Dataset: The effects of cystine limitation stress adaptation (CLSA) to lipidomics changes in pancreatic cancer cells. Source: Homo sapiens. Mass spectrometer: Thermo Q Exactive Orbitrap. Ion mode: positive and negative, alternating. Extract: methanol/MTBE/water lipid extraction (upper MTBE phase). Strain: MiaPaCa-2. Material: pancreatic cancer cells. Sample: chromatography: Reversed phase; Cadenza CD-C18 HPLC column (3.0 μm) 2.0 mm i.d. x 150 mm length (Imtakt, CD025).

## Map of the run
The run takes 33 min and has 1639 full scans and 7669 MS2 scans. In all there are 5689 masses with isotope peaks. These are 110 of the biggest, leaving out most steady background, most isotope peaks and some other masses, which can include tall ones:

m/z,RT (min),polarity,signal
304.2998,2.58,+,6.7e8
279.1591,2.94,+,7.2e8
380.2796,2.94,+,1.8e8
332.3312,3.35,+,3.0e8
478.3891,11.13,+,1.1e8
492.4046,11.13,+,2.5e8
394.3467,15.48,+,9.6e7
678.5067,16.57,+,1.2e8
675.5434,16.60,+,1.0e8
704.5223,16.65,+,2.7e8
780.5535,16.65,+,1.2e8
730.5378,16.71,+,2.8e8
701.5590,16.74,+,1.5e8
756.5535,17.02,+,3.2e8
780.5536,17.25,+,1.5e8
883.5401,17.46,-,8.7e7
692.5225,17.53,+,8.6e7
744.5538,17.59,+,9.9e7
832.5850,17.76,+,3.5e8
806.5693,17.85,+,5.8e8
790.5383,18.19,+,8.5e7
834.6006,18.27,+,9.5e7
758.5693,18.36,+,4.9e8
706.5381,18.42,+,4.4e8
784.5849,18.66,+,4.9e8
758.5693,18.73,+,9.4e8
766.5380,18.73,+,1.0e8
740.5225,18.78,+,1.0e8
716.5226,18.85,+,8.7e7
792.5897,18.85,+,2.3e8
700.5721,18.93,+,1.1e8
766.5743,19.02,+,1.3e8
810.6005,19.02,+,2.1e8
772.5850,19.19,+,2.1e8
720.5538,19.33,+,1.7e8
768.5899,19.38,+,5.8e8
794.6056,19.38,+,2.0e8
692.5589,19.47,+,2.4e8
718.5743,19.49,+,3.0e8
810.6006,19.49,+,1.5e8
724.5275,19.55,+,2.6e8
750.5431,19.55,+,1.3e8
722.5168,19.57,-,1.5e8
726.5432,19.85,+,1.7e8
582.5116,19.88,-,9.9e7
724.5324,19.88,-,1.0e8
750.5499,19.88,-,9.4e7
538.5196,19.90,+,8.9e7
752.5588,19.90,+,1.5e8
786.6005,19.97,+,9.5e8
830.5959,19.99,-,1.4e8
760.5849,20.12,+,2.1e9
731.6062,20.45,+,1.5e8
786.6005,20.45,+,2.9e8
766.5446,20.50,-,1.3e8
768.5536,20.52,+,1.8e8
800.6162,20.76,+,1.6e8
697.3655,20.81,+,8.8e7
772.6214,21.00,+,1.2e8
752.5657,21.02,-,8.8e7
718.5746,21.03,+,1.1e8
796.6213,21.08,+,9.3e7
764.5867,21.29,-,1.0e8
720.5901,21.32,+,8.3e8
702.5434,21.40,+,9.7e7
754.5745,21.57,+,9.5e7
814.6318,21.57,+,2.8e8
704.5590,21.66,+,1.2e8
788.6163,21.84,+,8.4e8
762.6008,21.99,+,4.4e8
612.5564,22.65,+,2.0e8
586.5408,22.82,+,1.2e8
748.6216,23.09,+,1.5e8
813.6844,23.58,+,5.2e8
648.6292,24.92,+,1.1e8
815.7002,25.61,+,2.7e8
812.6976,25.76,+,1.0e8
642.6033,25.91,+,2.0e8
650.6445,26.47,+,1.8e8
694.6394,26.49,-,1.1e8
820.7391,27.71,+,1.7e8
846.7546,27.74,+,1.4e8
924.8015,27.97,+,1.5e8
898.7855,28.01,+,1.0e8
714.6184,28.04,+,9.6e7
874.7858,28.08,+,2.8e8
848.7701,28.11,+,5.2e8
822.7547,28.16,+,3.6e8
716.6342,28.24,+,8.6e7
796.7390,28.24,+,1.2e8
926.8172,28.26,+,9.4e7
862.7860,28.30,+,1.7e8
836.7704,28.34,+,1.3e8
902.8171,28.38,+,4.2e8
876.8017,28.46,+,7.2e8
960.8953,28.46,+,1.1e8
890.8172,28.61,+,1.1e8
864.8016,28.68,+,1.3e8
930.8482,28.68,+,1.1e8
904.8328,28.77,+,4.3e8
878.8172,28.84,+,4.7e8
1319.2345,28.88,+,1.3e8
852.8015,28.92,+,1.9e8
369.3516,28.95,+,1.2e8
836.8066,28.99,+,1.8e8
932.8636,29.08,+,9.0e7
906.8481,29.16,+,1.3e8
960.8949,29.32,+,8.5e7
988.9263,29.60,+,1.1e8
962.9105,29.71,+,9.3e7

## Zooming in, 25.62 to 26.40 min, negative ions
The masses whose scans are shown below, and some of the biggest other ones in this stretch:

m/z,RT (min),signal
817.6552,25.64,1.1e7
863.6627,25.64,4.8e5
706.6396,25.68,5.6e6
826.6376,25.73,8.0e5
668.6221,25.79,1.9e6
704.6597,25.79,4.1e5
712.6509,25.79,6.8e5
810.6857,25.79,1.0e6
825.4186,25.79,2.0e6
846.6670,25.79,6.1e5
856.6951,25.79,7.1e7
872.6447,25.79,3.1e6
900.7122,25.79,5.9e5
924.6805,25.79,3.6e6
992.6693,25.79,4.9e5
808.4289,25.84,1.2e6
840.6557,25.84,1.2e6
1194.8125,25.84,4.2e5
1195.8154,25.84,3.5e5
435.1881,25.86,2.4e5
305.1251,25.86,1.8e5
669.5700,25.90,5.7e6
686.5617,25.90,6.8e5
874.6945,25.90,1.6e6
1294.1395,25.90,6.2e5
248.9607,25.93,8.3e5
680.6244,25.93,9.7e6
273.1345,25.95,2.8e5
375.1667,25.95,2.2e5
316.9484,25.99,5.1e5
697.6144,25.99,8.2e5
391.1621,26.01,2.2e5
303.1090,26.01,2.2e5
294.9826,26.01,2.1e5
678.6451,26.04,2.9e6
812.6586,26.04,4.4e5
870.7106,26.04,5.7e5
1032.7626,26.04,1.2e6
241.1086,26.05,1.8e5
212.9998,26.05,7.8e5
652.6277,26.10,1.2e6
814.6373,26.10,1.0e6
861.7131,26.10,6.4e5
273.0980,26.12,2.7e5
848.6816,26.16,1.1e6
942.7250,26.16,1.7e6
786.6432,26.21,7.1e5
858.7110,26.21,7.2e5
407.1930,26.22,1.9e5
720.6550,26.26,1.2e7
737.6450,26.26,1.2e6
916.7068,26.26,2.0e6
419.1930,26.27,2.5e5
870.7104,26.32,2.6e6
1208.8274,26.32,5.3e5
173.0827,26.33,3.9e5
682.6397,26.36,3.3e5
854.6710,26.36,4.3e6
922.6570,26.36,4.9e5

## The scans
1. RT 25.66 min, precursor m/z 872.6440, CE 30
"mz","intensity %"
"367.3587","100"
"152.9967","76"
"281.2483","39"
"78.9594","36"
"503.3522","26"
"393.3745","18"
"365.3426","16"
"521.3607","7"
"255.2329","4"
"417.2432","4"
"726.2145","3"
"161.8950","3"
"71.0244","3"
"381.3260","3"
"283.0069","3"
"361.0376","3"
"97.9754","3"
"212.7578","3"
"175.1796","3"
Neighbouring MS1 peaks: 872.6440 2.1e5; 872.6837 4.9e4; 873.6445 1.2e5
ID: Composition C48H91NO10P-; not identified further. Confidence 0.99. Class: Glycerophospholipids.
Fragment ions: 521.3607 = C27H54O7P-; 503.3522 = C27H52O6P-; 393.3745 = C26H49O2-; 367.3587 = C24H47O2-; 365.3426 = C24H45O2-; 281.2483 = C18H33O2-; 255.2329 = C16H31O2-; 152.9967 = C3H6O5P-; 78.9594 = O3P-

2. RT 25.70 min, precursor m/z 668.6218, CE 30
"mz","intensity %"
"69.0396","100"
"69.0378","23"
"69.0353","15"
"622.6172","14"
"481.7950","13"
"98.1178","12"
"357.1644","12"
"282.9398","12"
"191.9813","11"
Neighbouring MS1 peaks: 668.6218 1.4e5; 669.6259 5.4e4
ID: Best ion formula, uncertain: C41H82NO5-. Some main peaks are unassigned, so the spectrum may be mixed.

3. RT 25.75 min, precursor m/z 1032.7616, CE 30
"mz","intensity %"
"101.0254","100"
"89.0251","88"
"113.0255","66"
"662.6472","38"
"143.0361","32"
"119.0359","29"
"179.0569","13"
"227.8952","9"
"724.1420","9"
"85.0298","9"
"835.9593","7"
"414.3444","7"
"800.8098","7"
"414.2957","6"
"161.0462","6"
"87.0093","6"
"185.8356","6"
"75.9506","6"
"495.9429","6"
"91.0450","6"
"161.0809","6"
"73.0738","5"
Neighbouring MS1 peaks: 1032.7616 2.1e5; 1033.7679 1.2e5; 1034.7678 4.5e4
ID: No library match. No confident formula. Small ions: 89.0251 C3H5O3-, 87.0093 C3H3O3-, 85.0298 C4H5O2-. Commonly read as 89.0251 (lactate), though other structures fit.

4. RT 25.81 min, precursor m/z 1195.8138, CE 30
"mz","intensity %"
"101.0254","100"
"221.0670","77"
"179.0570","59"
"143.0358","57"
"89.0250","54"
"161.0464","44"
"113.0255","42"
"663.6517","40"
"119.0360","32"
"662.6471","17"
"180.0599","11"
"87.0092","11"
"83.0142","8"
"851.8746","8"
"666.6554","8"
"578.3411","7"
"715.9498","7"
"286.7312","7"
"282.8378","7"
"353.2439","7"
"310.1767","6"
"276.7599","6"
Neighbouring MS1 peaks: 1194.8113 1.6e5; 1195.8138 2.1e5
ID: C62H116NO20-; most likely C61H115NO18 as [M+HCOO]-. No structure assigned. What was isolated is the M+1 isotope of that ion. Confidence 0.79.

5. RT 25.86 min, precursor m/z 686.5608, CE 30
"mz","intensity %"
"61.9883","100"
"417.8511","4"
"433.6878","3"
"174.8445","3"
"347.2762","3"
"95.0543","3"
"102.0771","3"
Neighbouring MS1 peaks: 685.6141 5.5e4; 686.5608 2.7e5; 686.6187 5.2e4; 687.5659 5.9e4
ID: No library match. Candidate ion formulas, none certain: C39H76NO8-, score 0.21.

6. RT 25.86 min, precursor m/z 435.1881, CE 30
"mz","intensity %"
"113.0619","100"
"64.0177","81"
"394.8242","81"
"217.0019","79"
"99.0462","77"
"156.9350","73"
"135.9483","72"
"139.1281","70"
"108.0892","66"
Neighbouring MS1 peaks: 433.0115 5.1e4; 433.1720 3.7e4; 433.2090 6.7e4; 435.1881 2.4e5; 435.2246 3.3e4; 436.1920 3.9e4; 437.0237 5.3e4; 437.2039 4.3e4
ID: Best ion formula, uncertain: C19H31O11-. This ion alone may not settle the call. Some main peaks are unassigned, so the spectrum may be mixed.

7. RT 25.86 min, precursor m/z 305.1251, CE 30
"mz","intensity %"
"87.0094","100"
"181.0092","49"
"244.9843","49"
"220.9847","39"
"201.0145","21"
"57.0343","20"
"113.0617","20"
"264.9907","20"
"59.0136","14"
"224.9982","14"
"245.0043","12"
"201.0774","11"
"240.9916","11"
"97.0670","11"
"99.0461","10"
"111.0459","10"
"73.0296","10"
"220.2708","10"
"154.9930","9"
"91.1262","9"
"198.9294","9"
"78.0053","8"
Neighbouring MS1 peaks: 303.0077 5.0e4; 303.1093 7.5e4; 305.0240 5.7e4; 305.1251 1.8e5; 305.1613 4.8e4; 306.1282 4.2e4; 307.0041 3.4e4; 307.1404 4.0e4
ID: Best ion formula, uncertain: C13H21O8-. This ion alone may not settle the call.

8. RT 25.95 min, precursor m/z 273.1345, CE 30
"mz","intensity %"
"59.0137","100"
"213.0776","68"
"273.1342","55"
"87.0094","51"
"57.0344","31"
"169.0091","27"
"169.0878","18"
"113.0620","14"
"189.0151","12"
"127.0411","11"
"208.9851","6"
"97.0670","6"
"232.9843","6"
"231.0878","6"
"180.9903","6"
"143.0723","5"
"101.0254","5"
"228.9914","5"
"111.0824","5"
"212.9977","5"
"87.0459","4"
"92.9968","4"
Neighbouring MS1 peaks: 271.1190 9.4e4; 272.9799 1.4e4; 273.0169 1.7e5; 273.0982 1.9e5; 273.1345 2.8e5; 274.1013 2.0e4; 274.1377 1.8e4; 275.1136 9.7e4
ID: Composition C13H21O6-; not identified further. Confidence 1.00.
Fragment ions: 273.1342 = C13H21O6- precursor; 231.0878 = C10H15O6-; 213.0776 = C10H13O5-; 169.0878 = C9H13O3-; 143.0723 = C7H11O3-; 127.0411 = C6H7O3-; 111.0824 = C7H11O-; 101.0254 = C4H5O3-; 97.0670 = C6H9O-; 87.0094 = C3H3O3-; 59.0137 = C2H3O2-; 57.0344 = C3H5O-

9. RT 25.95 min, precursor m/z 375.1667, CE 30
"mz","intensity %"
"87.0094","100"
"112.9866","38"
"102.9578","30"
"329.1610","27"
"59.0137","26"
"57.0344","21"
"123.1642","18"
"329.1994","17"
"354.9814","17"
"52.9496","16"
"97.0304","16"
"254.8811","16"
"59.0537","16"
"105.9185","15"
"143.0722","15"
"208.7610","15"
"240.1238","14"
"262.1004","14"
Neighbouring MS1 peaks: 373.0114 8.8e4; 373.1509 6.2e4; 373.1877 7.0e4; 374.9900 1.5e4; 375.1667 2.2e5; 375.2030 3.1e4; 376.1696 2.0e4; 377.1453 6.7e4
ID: Best ion formula, uncertain: C17H27O9-.

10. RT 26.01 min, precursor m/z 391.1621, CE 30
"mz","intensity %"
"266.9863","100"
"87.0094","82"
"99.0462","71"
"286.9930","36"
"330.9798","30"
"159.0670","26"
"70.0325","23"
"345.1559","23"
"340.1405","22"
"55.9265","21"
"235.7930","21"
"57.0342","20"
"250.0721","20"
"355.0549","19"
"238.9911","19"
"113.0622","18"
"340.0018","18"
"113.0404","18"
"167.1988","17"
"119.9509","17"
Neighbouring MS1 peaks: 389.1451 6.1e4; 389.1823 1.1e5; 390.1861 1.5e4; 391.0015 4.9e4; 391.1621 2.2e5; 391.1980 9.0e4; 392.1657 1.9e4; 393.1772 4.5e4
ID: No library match. No confident formula. Mass differences fit CH2O2 to 345.1559. Small ions: 113.0404 C9H5-, 87.0094 C3H3O3-, 57.0342 C3H5O-.

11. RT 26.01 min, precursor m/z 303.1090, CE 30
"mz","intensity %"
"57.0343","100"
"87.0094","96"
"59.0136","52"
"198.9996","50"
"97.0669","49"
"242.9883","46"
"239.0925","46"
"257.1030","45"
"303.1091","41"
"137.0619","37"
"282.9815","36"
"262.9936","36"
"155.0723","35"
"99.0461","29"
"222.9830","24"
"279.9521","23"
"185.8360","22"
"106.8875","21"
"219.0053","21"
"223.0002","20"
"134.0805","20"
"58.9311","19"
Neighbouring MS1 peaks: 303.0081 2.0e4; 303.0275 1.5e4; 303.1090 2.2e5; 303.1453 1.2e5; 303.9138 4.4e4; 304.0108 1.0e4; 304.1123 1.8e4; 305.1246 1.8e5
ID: Composition C13H19O8-; not identified further. Confidence 0.95.
Fragment ions: 303.1091 = C13H19O8- precursor; 257.1030 = C12H17O6-; 239.0925 = C12H15O5-; 155.0723 = C8H11O3-; 99.0461 = C5H7O2-; 97.0669 = C6H9O-; 87.0094 = C3H3O3-; 59.0136 = C2H3O2-; 57.0343 = C3H5O-

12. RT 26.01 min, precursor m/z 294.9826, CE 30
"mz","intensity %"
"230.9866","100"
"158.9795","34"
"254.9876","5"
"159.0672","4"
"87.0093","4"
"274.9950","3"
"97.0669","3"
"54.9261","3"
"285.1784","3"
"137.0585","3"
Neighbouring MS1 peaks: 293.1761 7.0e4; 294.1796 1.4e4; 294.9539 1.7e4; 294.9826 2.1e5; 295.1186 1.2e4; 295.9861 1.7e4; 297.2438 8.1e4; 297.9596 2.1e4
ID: Reads as inorganic or metal-containing ion. Confidence 0.80.

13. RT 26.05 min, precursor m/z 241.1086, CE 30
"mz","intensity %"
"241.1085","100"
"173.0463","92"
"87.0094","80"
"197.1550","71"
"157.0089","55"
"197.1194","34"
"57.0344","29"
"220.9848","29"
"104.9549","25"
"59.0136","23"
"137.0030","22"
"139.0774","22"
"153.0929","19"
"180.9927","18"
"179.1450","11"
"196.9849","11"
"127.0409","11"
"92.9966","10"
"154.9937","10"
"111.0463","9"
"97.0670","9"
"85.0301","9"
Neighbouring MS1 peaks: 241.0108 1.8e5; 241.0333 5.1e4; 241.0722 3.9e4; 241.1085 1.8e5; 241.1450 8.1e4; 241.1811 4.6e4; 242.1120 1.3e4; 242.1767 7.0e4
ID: Best ion formula, uncertain: C12H17O5-. This ion alone may not settle the call. Confidence 0.72. The spectrum may be mixed.
Fragment ions: 241.1085 = C12H17O5- precursor; 197.1194 = C11H17O3-; 173.0463 = C7H9O5-; 153.0929 = C9H13O2-; 139.0774 = C8H11O2-; 127.0409 = C6H7O3-; 97.0670 = C6H9O-; 87.0094 = C3H3O3-; 85.0301 = C4H5O2-; 59.0136 = C2H3O2-; 57.0344 = C3H5O-

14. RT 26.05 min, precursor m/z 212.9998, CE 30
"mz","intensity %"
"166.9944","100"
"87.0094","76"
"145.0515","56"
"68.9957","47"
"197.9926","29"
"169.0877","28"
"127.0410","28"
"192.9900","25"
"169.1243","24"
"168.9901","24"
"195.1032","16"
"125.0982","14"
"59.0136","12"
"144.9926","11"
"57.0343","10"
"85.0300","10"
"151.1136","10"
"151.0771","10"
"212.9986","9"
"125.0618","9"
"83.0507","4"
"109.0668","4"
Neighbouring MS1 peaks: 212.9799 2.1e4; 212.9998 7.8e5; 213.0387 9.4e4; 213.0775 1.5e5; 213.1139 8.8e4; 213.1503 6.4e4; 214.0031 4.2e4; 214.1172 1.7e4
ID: Best ion formula, uncertain: C4H3F6O3-.

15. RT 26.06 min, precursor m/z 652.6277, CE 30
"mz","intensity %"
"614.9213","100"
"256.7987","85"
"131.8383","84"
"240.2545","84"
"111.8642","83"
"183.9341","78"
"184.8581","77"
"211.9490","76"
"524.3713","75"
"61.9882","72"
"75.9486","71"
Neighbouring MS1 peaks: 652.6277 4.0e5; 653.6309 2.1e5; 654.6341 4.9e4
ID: Reads as inorganic or metal-containing ion. Confidence 0.65.

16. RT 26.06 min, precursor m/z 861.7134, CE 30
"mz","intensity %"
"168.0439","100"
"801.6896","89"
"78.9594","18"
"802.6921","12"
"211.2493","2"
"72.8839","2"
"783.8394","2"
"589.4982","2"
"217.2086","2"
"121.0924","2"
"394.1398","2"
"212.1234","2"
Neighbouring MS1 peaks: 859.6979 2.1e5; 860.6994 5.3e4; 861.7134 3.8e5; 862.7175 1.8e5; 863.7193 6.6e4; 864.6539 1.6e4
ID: [M+HCOO]- of SM 42:0;O2, C47H97N2O6P. Confidence 0.96.
Fragment ions: 801.6896 = C46H94N2O6P-; 168.0439 = C4H11NO4P-; 78.9594 = O3P-

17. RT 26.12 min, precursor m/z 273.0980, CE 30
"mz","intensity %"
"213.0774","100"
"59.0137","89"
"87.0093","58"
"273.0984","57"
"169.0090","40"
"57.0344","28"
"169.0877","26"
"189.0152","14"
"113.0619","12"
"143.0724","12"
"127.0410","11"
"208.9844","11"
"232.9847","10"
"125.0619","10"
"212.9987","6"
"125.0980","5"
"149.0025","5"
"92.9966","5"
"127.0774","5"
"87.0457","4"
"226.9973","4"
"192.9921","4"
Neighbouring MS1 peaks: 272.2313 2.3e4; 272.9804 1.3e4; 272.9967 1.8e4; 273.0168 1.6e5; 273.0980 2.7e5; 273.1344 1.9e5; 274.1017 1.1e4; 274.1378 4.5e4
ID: Composition C12H17O7-; not identified further. Confidence 0.99.
Fragment ions: 273.0984 = C12H17O7- precursor; 213.0774 = C10H13O5-; 169.0877 = C9H13O3-; 143.0724 = C7H11O3-; 127.0774 = C7H11O2-; 127.0410 = C6H7O3-; 125.0980 = C8H13O-; 125.0619 = C7H9O2-; 87.0457 = C4H7O2-; 87.0093 = C3H3O3-; 59.0137 = C2H3O2-; 57.0344 = C3H5O-

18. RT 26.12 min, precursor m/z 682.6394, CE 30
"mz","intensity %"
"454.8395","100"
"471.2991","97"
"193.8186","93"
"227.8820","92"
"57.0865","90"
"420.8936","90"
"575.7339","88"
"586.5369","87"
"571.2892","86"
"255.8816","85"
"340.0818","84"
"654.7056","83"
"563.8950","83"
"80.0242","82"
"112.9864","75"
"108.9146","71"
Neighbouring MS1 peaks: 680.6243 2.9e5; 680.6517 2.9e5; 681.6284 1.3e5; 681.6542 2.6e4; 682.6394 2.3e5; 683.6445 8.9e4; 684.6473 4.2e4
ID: Reads as inorganic or metal-containing ion. Confidence 0.65.

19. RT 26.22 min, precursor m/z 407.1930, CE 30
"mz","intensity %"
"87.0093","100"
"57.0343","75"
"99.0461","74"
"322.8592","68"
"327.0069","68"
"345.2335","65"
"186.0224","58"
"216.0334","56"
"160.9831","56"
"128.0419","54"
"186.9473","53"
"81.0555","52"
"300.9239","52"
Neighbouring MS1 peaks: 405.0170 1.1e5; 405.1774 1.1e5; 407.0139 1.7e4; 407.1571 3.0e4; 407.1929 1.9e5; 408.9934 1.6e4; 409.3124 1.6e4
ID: Best ion formula, uncertain: C18H31O10-. Some main peaks are unassigned, so the spectrum may be mixed.

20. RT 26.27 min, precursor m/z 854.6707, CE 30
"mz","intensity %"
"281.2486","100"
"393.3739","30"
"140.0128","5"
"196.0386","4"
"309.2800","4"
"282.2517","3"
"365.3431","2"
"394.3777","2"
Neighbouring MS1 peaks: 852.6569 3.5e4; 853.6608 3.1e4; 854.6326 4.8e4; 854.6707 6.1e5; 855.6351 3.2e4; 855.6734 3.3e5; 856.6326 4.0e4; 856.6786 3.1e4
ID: C49H93NO8P-; most likely C49H94NO8P as [M-H]-. No structure assigned. Confidence 0.97.
Fragment ions: 393.3739 = C26H49O2-; 281.2486 = C18H33O2-; 140.0128 = C2H7NO4P-

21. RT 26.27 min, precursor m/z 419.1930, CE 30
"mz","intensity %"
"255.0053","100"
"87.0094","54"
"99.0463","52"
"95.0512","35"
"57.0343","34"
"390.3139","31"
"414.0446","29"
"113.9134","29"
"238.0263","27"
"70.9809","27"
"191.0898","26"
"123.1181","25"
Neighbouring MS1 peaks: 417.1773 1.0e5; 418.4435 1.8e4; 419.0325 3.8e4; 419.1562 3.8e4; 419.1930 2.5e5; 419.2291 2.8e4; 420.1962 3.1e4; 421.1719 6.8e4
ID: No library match. No confident formula. Small ions: 123.1181 C9H15-, 87.0094 C3H3O3-, 57.0343 C3H5O-.

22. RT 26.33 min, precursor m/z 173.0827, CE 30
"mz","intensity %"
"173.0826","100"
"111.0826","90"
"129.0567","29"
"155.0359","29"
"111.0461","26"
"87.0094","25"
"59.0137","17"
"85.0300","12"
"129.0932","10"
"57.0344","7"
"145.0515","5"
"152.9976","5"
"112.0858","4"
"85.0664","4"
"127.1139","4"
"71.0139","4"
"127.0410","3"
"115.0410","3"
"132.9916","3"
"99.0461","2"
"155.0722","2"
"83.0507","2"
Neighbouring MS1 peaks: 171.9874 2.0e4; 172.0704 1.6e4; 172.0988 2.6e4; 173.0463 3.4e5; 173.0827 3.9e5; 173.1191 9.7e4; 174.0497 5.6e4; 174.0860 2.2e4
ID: C8H13O4-; most likely C8H14O4 as [M-H]-. No structure assigned. Confidence 0.90.
Fragment ions: 173.0826 = C8H13O4- precursor; 145.0515 = C6H9O4-; 129.0932 = C7H13O2-; 129.0567 = C6H9O3-; 111.0826 = C7H11O-; 111.0461 = C6H7O2-; 87.0094 = C3H3O3-; 85.0664 = C5H9O-; 85.0300 = C4H5O2-; 59.0137 = C2H3O2-; 57.0344 = C3H5O-

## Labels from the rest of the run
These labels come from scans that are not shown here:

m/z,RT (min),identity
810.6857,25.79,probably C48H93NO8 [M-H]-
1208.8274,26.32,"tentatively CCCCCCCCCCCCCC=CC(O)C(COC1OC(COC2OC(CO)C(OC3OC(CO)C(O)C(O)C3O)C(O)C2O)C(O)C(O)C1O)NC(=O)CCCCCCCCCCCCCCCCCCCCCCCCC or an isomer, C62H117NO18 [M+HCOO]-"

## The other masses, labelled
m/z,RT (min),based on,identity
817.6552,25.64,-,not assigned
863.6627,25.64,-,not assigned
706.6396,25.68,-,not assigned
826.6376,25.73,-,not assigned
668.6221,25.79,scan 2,tentatively C41H82NO5- (the spectrum may be mixed)
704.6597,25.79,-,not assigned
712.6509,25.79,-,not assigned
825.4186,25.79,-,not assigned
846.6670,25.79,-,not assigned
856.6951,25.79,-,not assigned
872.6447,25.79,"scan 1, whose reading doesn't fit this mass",not assigned
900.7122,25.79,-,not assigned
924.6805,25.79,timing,probably [M+CF3COO]- of the molecule that gives 810.6857 (C48H93NO8)
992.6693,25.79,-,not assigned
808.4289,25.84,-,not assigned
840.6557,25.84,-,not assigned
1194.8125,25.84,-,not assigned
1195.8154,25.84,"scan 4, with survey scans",probably an isotope peak of 1194.8125
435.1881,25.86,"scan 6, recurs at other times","tentatively C19H31O11- (the spectrum may be mixed) (perhaps background, or a peak's tail)"
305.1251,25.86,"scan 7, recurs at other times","tentatively C13H21O8- (perhaps background, or a peak's tail)"
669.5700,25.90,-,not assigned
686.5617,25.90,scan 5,not assigned
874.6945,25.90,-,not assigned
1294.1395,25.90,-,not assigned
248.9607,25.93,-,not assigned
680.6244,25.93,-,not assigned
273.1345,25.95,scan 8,C13H21O6-
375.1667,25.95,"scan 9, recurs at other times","tentatively C17H27O9- (perhaps background, or a peak's tail)"
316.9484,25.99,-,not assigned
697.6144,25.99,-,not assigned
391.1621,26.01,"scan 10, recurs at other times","not assigned (perhaps background, or a peak's tail)"
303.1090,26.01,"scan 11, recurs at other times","C13H19O8- (perhaps background, or a peak's tail)"
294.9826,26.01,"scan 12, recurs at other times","probably an inorganic or metal-containing ion (perhaps background, or a peak's tail)"
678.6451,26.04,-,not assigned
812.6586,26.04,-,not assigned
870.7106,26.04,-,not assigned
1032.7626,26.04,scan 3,not assigned
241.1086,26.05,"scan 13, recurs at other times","tentatively C12H17O5- (the spectrum may be mixed) (perhaps background, or a peak's tail)"
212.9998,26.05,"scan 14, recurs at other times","tentatively C4H3F6O3- (perhaps background, or a peak's tail)"
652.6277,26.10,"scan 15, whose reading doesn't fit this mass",not assigned
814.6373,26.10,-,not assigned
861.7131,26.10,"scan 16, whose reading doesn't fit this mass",not assigned
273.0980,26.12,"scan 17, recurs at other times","C12H17O7- (perhaps background, or a peak's tail)"
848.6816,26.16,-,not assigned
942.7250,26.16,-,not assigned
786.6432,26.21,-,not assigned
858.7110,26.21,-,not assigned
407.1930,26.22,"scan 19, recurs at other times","tentatively C18H31O10- (the spectrum may be mixed) (perhaps background, or a peak's tail)"
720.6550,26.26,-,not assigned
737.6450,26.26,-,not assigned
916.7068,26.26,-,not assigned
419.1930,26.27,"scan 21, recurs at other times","not assigned (perhaps background, or a peak's tail)"
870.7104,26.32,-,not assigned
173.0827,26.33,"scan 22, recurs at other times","probably C8H14O4 [M-H]- (perhaps background, or a peak's tail)"
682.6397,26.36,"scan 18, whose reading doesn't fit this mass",not assigned
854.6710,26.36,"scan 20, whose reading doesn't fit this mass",not assigned
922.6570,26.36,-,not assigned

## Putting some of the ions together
- At 25.79 min, 2 masses probably come from one molecule, C48H93NO8: 810.6857 [M-H]- and 924.6805 [M+CF3COO]-.